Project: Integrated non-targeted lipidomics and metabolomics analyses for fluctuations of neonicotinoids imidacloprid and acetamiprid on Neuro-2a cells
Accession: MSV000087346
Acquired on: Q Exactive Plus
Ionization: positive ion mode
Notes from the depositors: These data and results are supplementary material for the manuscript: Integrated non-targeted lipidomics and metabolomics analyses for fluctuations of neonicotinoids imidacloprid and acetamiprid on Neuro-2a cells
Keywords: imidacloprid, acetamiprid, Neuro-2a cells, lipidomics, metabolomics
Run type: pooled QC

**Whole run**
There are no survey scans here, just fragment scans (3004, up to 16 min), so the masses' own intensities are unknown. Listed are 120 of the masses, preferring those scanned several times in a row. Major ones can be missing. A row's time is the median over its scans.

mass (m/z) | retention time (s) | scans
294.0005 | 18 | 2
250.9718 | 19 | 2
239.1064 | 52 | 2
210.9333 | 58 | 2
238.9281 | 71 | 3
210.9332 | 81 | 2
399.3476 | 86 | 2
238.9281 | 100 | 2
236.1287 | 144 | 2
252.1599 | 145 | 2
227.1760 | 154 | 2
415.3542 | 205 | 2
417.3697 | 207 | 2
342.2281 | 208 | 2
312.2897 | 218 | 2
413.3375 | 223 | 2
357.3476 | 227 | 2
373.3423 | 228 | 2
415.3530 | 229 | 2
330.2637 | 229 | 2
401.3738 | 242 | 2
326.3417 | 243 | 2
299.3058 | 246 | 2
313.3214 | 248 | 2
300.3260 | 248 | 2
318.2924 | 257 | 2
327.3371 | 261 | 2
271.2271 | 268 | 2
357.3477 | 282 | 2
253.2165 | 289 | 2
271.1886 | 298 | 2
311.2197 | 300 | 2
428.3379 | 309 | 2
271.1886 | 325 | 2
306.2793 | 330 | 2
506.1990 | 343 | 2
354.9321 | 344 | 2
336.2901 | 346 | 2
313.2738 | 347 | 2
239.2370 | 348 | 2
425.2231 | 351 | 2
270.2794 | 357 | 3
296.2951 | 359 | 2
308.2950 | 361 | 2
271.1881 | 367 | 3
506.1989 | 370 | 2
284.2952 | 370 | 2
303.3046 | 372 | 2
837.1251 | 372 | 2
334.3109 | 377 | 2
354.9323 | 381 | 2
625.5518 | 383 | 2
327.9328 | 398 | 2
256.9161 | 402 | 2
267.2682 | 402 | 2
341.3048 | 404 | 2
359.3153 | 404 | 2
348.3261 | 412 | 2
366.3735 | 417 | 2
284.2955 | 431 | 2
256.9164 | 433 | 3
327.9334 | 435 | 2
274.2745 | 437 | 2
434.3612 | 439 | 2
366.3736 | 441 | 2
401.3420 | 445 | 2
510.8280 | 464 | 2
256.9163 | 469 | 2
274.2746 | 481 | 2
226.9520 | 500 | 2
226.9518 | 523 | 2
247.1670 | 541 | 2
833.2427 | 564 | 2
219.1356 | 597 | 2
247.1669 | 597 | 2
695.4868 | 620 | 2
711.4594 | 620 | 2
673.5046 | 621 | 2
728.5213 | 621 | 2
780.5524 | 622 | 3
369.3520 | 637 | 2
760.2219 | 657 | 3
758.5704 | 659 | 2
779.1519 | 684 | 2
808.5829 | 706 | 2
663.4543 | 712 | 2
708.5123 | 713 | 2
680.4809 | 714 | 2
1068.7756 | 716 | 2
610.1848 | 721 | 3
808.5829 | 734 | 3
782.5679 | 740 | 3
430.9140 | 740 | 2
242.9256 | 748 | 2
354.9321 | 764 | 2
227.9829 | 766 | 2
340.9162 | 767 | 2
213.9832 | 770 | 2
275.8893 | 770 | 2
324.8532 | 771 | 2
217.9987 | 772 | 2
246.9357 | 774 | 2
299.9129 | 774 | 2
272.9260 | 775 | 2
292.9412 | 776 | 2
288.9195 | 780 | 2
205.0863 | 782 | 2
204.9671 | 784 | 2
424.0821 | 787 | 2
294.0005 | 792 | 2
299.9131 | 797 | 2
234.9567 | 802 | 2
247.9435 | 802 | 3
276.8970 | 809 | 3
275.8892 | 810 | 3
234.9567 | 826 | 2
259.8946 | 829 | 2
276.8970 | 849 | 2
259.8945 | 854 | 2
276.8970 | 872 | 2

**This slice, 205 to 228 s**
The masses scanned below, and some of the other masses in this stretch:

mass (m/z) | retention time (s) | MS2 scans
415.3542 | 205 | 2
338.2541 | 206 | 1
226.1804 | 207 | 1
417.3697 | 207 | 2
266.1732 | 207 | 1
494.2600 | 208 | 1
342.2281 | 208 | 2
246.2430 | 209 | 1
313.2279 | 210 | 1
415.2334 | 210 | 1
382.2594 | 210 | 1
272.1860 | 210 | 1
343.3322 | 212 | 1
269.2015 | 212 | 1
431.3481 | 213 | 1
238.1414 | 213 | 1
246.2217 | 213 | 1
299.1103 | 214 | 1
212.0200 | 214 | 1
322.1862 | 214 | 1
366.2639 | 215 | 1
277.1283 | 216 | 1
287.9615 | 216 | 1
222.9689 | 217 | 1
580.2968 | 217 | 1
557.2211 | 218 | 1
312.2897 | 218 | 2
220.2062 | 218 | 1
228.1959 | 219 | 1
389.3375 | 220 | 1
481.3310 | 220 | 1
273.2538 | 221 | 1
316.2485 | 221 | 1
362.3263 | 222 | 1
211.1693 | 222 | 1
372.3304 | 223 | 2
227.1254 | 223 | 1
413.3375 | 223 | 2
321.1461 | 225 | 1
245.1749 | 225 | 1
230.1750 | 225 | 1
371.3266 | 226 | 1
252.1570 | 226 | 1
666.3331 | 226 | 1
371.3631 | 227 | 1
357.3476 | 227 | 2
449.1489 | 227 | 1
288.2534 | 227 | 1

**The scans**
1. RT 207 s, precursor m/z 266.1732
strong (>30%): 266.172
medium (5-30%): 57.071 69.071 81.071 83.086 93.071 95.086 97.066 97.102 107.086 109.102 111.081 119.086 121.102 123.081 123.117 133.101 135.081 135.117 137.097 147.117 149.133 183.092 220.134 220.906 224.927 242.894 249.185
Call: Likely formula C13H25NO3 ([M+Na]+, ion C13H25NNaO3+). This ion alone may not settle the call.
Assigned peaks: 57.071 C4H9+; 69.071 C5H9+; 81.071 C6H9+; 83.086 C6H11+; 93.071 C7H9+; 95.086 C7H11+; 97.066 C6H9O+; 97.102 C7H13+; 107.086 C8H11+; 109.102 C8H13+; 111.081 C7H11O+; 119.086 C9H11+; 121.102 C9H13+; 123.081 C8H11O+; 123.117 C9H15+; 133.101 C10H13+; 135.081 C9H11O+; 135.117 C10H15+; 137.097 C9H13O+; 147.117 C11H15+; 149.133 C11H17+; 266.172 precursor

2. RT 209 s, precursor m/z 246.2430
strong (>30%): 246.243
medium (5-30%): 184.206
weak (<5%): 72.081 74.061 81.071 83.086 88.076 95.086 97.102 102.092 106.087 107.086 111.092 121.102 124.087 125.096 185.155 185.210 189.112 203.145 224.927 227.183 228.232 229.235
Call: Ion formula C14H32NO2+; adduct and structure open.
Assigned peaks: 72.081 C4H10N+; 74.061 C3H8NO+; 81.071 C6H9+; 83.086 C6H11+; 88.076 C4H10NO+; 95.086 C7H11+; 97.102 C7H13+; 102.092 C5H12NO+; 106.087 C4H12NO2+; 107.086 C8H11+; 121.102 C9H13+; 125.096 C8H13O+; 184.206 C12H26N+; 228.232 C14H30NO+; 246.243 precursor

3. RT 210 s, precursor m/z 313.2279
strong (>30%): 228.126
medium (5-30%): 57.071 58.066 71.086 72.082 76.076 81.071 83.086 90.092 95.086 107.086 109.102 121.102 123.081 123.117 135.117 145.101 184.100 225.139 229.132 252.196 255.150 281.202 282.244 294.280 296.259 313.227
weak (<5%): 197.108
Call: Best ion formula, uncertain: C20H29N2O+.
Assigned peaks: 57.071 C4H9+; 58.066 C3H8N+; 71.086 C5H11+; 72.082 C4H10N+; 76.076 C3H10NO+; 81.071 C6H9+; 83.086 C6H11+; 90.092 C4H12NO+; 95.086 C7H11+; 107.086 C8H11+; 109.102 C8H13+; 121.102 C9H13+; 123.081 C8H11O+; 123.117 C9H15+; 135.117 C10H15+; 145.101 C11H13+; 184.100 C12H12N2+•; 197.108 C13H13N2+; 225.139 C15H17N2+; 228.126 C14H16N2O+•; 255.150 C16H19N2O+; 281.202 C19H25N2+; 313.227 precursor

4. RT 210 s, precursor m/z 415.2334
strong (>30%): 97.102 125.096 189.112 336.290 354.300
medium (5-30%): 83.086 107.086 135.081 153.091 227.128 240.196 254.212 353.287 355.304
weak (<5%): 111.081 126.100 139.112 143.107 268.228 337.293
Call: Ion formula C21H35O8+; adduct and structure open. A better scan would help confirm this.
Assigned peaks: 83.086 C6H11+; 97.102 C7H13+; 107.086 C8H11+; 111.081 C7H11O+; 125.096 C8H13O+; 135.081 C9H11O+; 139.112 C9H15O+; 143.107 C8H15O2+; 153.091 C9H13O2+; 189.112 C9H17O4+; 227.128 C12H19O4+

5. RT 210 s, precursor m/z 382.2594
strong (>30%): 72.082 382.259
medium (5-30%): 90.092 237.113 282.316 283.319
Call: Best ion formula, uncertain: C21H36NO5+.
Assigned peaks: 72.082 C4H10N+; 90.092 C4H12NO+; 237.113 C13H17O4+; 382.259 precursor

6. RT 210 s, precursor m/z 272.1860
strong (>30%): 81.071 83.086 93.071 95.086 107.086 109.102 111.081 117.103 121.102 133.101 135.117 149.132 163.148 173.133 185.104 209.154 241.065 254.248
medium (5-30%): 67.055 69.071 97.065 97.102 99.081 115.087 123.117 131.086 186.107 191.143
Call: Likely formula C14H22O4 ([M+NH4]+, ion C14H26NO4+).
Assigned peaks: 67.055 C5H7+; 69.071 C5H9+; 81.071 C6H9+; 83.086 C6H11+; 93.071 C7H9+; 95.086 C7H11+; 97.065 C6H9O+; 97.102 C7H13+; 99.081 C6H11O+; 107.086 C8H11+; 109.102 C8H13+; 111.081 C7H11O+; 121.102 C9H13+; 123.117 C9H15+; 131.086 C10H11+; 133.101 C10H13+; 135.117 C10H15+; 149.132 C11H17+; 163.148 C12H19+; 173.133 C13H17+; 191.143 C13H19O+; 209.154 C13H21O2+

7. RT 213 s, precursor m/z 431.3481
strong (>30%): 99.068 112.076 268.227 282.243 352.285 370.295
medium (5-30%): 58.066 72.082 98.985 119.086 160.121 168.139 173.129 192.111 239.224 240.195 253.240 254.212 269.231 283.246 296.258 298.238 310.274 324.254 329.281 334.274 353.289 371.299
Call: Formula candidates: C23H47N2O5+, score 0.65. The first would be C23H46N2O5 as [M+H]+. If C23H47N2O5+: fragments: 370.295 C21H40NO4+, 352.285 C21H38NO3+, 334.274 C21H36NO2+, 329.281 C18H37N2O3+, 310.274 C19H36NO2+, 298.238 C17H32NO3+, 296.258 C18H34NO2+, 282.243 C17H32NO2+, 268.227 C16H30NO2+, 254.212 C15H28NO2+, 173.129 C8H17N2O2+, 168.139 C10H18NO+, 119.086 C9H11+, 112.076 C6H10NO+, 72.082 C4H10N+, 58.066 C3H8N+.

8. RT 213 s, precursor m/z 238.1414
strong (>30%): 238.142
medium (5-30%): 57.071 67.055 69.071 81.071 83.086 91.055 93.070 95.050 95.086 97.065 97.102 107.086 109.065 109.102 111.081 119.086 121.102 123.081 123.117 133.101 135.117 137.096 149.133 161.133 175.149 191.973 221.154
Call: Likely Ethyl 3-(N-butylacetamido)propionate, CCCCN(CCC(=O)OCC)C(C)=O (C11H21NO3, [M+Na]+). Likely class: Carboxylic acids and derivatives. This ion alone may not settle the call.
Assigned peaks: 57.071 C4H9+ from *CCCC; 67.055 C5H7+; 69.071 C5H9+; 81.071 C6H9+; 83.086 C6H11+; 91.055 C7H7+; 93.070 C7H9+; 95.050 C6H7O+; 95.086 C7H11+; 97.065 C6H9O+; 97.102 C7H13+; 107.086 C8H11+; 109.065 C7H9O+; 109.102 C8H13+; 111.081 C7H11O+; 119.086 C9H11+; 121.102 C9H13+; 123.081 C8H11O+; 123.117 C9H15+; 133.101 C10H13+; 135.117 C10H15+; 137.096 C9H13O+; 149.133 C11H17+; 238.142 precursor

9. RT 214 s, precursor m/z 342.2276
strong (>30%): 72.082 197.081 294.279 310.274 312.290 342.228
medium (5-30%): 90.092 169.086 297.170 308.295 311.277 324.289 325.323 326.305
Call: By mass alone: 90.092 C4H12NO+, 72.082 C4H10N+.

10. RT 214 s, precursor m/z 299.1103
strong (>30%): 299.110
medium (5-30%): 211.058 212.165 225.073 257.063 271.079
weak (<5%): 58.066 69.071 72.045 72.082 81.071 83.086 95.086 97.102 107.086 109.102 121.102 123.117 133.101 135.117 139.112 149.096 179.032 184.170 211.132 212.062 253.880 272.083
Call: Tentatively Triethyl citrate, CCOC(=O)CC(O)(CC(=O)OCC)C(=O)OCC (C12H20O7, [M+Na]+). Likely class: Carboxylic acids and derivatives.
Assigned peaks: 69.071 C5H9+; 81.071 C6H9+; 83.086 C6H11+; 95.086 C7H11+; 97.102 C7H13+; 107.086 C8H11+; 109.102 C8H13+; 121.102 C9H13+; 123.117 C9H15+; 133.101 C10H13+; 135.117 C10H15+; 139.112 C9H15O+; 149.096 C10H13O+; 179.032 C7H8NaO4+; 211.058 C8H12NaO5+; 225.073 C9H14NaO5+; 257.063 C9H14NaO7+; 271.079 C10H16NaO7+; 299.110 precursor
Ranked candidates for C12H20O7 [M+Na]+: 56% Triethyl citrate, CCOC(=O)CC(O)(CC(=O)OCC)C(=O)OCC; 44% something else

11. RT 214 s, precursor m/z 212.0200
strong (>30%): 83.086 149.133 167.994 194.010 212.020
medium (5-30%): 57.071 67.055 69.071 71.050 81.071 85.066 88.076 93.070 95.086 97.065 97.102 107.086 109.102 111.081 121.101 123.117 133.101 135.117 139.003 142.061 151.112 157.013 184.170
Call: Best ion formula, uncertain: C9H10NOS2+. The call may need more than this one scan.

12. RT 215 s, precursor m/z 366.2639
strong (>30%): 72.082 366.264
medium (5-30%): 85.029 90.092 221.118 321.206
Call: Best ion formula, uncertain: C21H36NO4+.
Assigned peaks: 72.082 C4H10N+; 85.029 C4H5O2+; 90.092 C4H12NO+; 221.118 C13H17O3+; 321.206 C19H29O4+; 366.264 precursor

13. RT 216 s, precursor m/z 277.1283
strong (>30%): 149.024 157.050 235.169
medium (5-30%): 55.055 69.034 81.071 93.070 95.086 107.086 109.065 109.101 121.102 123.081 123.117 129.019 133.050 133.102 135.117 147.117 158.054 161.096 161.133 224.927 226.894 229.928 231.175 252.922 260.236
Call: Comes out with scan 10, and the two masses fit one molecule, C12H20O7, as [M+Na]+ there and [M+H]+ here. Tentatively Triethyl citrate, CCOC(=O)CC(O)(CC(=O)OCC)C(=O)OCC (C12H20O7, [M+H]+).
Assigned peaks: 55.055 C4H7+; 69.034 C4H5O+; 81.071 C6H9+; 93.070 C7H9+; 95.086 C7H11+; 107.086 C8H11+; 109.065 C7H9O+; 109.101 C8H13+; 121.102 C9H13+; 123.081 C8H11O+; 123.117 C9H15+; 129.019 C5H5O4+; 133.050 C5H9O4+; 133.102 C10H13+; 135.117 C10H15+; 147.117 C11H15+; 149.024 C8H5O3+; 157.050 C7H9O4+; 161.096 C11H13O+
Ranked candidates for C12H20O7 [M+H]+: 57% Triethyl citrate, CCOC(=O)CC(O)(CC(=O)OCC)C(=O)OCC; 4% diethyl 3-hydroxy-3-(2-methoxyacetyl)pentanedioate, CCOC(=O)CC(O)(CC(=O)OCC)C(=O)COC; 39% something else

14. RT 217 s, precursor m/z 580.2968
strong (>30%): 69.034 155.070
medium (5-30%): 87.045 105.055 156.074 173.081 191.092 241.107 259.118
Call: Likely formula C26H42O13 ([M+NH4]+, ion C26H46NO13+). Likely class: Carboxylic acids and derivatives.
Assigned peaks: 69.034 C4H5O+; 87.045 C4H7O2+; 105.055 C4H9O3+; 155.070 C8H11O3+; 173.081 C8H13O4+; 191.092 C8H15O5+; 241.107 C12H17O5+; 259.118 C12H19O6+
Ranked candidates for C26H42O13 [M+NH4]+: 21% CCOC(=O)CC(C)OC(=O)CC(C)OC(=O)CC(C)OC(=O)CC(C)OC(=O)CC(C)OC(=O)CC(C)O (in silico); 79% something else

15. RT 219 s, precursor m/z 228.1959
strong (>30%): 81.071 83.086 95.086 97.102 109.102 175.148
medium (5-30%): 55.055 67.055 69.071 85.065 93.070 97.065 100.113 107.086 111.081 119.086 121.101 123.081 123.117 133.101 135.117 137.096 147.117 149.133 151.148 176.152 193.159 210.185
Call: Ion formula C13H26NO2+; adduct and structure open. Likely class: Fatty Acyls.
Assigned peaks: 55.055 C4H7+; 67.055 C5H7+; 69.071 C5H9+; 81.071 C6H9+; 83.086 C6H11+; 85.065 C5H9O+; 93.070 C7H9+; 95.086 C7H11+; 97.065 C6H9O+; 97.102 C7H13+; 100.113 C6H14N+; 107.086 C8H11+; 109.102 C8H13+; 111.081 C7H11O+; 119.086 C9H11+; 121.101 C9H13+; 123.081 C8H11O+; 123.117 C9H15+; 133.101 C10H13+; 135.117 C10H15+; 147.117 C11H15+; 149.133 C11H17+; 151.148 C11H19+; 175.148 C13H19+; 193.159 C13H21O+; 210.185 C13H24NO+

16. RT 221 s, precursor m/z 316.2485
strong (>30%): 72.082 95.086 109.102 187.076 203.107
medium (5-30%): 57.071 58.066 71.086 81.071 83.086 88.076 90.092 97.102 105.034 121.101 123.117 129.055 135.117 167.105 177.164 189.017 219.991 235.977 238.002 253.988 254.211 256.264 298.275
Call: Ion formula C17H34NO4+; adduct and structure open.
Assigned peaks: 57.071 C4H9+; 71.086 C5H11+; 81.071 C6H9+; 83.086 C6H11+; 95.086 C7H11+; 97.102 C7H13+; 105.034 C7H5O+; 109.102 C8H13+; 121.101 C9H13+; 123.117 C9H15+; 129.055 C6H9O3+; 135.117 C10H15+; 254.211 C15H28NO2+

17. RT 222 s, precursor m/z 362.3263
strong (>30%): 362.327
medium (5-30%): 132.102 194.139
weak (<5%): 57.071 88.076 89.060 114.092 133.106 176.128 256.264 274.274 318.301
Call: Likely formula C20H44NO4 ([M]+, ion C20H44NO4+). Likely class: Organooxygen compounds.
Assigned peaks: 57.071 C4H9+; 88.076 C4H10NO+; 114.092 C6H12NO+; 132.102 C6H14NO2+; 176.128 C8H18NO3+; 194.139 C8H20NO4+; 256.264 C16H34NO+; 274.274 C16H36NO2+; 318.301 C18H40NO3+; 362.327 precursor
Ranked candidates for C20H44NO4 [M]+: 19% CCCCCCCCCCCC[N+](CCO)(CCO)CCOCCO (in silico); 81% something else

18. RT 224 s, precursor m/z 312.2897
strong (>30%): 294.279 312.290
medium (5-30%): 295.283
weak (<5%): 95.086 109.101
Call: Ion formula C19H38NO2+; adduct and structure open.
Assigned peaks: 95.086 C7H11+; 109.101 C8H13+; 294.279 C19H36NO+; 312.290 precursor

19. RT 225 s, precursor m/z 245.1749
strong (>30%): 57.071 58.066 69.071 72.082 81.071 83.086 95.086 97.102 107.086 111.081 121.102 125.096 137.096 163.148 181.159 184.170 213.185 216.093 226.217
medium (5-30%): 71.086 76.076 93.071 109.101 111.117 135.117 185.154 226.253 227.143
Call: Ion formula C13H25O4+; adduct and structure open.
Assigned peaks: 57.071 C4H9+; 69.071 C5H9+; 71.086 C5H11+; 81.071 C6H9+; 83.086 C6H11+; 93.071 C7H9+; 95.086 C7H11+; 97.102 C7H13+; 107.086 C8H11+; 109.101 C8H13+; 111.081 C7H11O+; 111.117 C8H15+; 121.102 C9H13+; 125.096 C8H13O+; 135.117 C10H15+; 163.148 C12H19+; 181.159 C12H21O+; 185.154 C11H21O2+
Ranked candidates for C13H24O4 [M+H]+: 26% Brassylic acid, O=C(O)CCCCCCCCCCCC(=O)O; 74% something else

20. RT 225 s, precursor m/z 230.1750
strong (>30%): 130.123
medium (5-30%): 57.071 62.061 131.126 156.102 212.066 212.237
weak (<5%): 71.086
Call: Level 3: C12H23NO3 | [M+H]+ | Icaridin or isomer | CCC(C)OC(=O)N1CCCCC1CCO.
Assigned peaks: 130.123 C7H16NO+; 156.102 C8H14NO2+

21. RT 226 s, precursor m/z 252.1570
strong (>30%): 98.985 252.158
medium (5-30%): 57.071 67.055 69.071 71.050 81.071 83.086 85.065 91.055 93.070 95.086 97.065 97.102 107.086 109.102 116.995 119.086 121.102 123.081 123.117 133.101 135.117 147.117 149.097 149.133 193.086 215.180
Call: Elutes with scan 20, and together they fit one molecule, C12H23NO3, as [M+H]+ there and [M+Na]+ here. Best structure, with high confidence: Icaridin, CCC(C)OC(=O)N1CCCCC1CCO (C12H23NO3, [M+Na]+). This ion alone may not settle the call.
Assigned peaks: 57.071 C4H9+ from *C(C)CC; 67.055 C5H7+; 69.071 C5H9+; 71.050 C4H7O+; 81.071 C6H9+; 83.086 C6H11+; 85.065 C5H9O+; 91.055 C7H7+; 93.070 C7H9+; 95.086 C7H11+; 97.065 C6H9O+; 97.102 C7H13+; 107.086 C8H11+; 109.102 C8H13+; 119.086 C9H11+; 121.102 C9H13+; 123.081 C8H11O+; 123.117 C9H15+; 133.101 C10H13+; 135.117 C10H15+; 147.117 C11H15+; 149.097 C10H13O+; 149.133 C11H17+; 252.158 precursor

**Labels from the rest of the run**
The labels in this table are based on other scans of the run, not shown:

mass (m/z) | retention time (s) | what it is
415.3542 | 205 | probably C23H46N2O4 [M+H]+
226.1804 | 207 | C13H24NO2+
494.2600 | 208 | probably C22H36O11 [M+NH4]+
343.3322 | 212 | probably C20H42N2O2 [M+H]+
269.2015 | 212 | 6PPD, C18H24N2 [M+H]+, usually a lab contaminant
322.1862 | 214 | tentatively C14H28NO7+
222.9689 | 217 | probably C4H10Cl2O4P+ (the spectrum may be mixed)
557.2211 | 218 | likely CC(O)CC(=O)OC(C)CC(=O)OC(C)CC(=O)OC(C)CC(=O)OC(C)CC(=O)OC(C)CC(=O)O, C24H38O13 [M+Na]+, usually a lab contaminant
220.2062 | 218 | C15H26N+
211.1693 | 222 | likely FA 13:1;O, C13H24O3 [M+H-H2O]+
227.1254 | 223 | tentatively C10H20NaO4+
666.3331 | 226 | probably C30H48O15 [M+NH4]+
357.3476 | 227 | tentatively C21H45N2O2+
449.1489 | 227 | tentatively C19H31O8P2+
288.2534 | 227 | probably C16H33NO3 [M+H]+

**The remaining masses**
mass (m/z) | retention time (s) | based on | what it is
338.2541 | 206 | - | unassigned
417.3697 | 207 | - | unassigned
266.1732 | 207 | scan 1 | probably C13H25NO3 [M+Na]+
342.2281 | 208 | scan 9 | unassigned
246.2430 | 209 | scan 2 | C14H32NO2+
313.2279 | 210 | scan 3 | tentatively C20H29N2O+
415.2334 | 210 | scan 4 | probably C21H35O8+
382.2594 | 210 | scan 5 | tentatively C21H36NO5+
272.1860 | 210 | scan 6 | probably C14H22O4 [M+NH4]+
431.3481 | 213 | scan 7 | unassigned
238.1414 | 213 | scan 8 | likely Ethyl 3-(N-butylacetamido)propionate, C11H21NO3 [M+Na]+
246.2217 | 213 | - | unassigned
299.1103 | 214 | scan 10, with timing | probably [M+Na]+ of the molecule that gives 277.1283 (tentatively Triethyl citrate), usually a lab contaminant
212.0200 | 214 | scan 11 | tentatively C9H10NOS2+
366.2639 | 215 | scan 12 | tentatively C21H36NO4+
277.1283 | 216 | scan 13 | tentatively Triethyl citrate, C12H20O7 [M+H]+, usually a lab contaminant
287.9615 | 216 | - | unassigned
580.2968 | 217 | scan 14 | probably C26H42O13 [M+NH4]+
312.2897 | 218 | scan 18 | C19H38NO2+
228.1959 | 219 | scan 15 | C13H26NO2+
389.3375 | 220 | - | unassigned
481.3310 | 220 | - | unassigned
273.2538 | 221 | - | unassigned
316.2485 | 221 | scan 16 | C17H34NO4+
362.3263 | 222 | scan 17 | probably C20H44NO4 [M]+
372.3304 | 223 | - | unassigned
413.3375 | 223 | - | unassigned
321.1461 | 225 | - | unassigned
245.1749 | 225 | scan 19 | C13H25O4+
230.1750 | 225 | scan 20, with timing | probably [M+H]+ of the molecule that gives 252.1570 (likely Icaridin)
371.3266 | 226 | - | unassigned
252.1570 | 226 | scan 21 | likely Icaridin, C12H23NO3 [M+Na]+
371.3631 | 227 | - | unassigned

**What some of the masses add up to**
- At 216 s, 2 masses probably come from one molecule, tentatively Triethyl citrate (C12H20O7), usually a lab contaminant: 277.1283 [M+H]+ and 299.1103 [M+Na]+.
- At 226 s, 2 masses probably come from one molecule, likely Icaridin (C12H23NO3): 252.1570 [M+Na]+ and 230.1750 [M+H]+.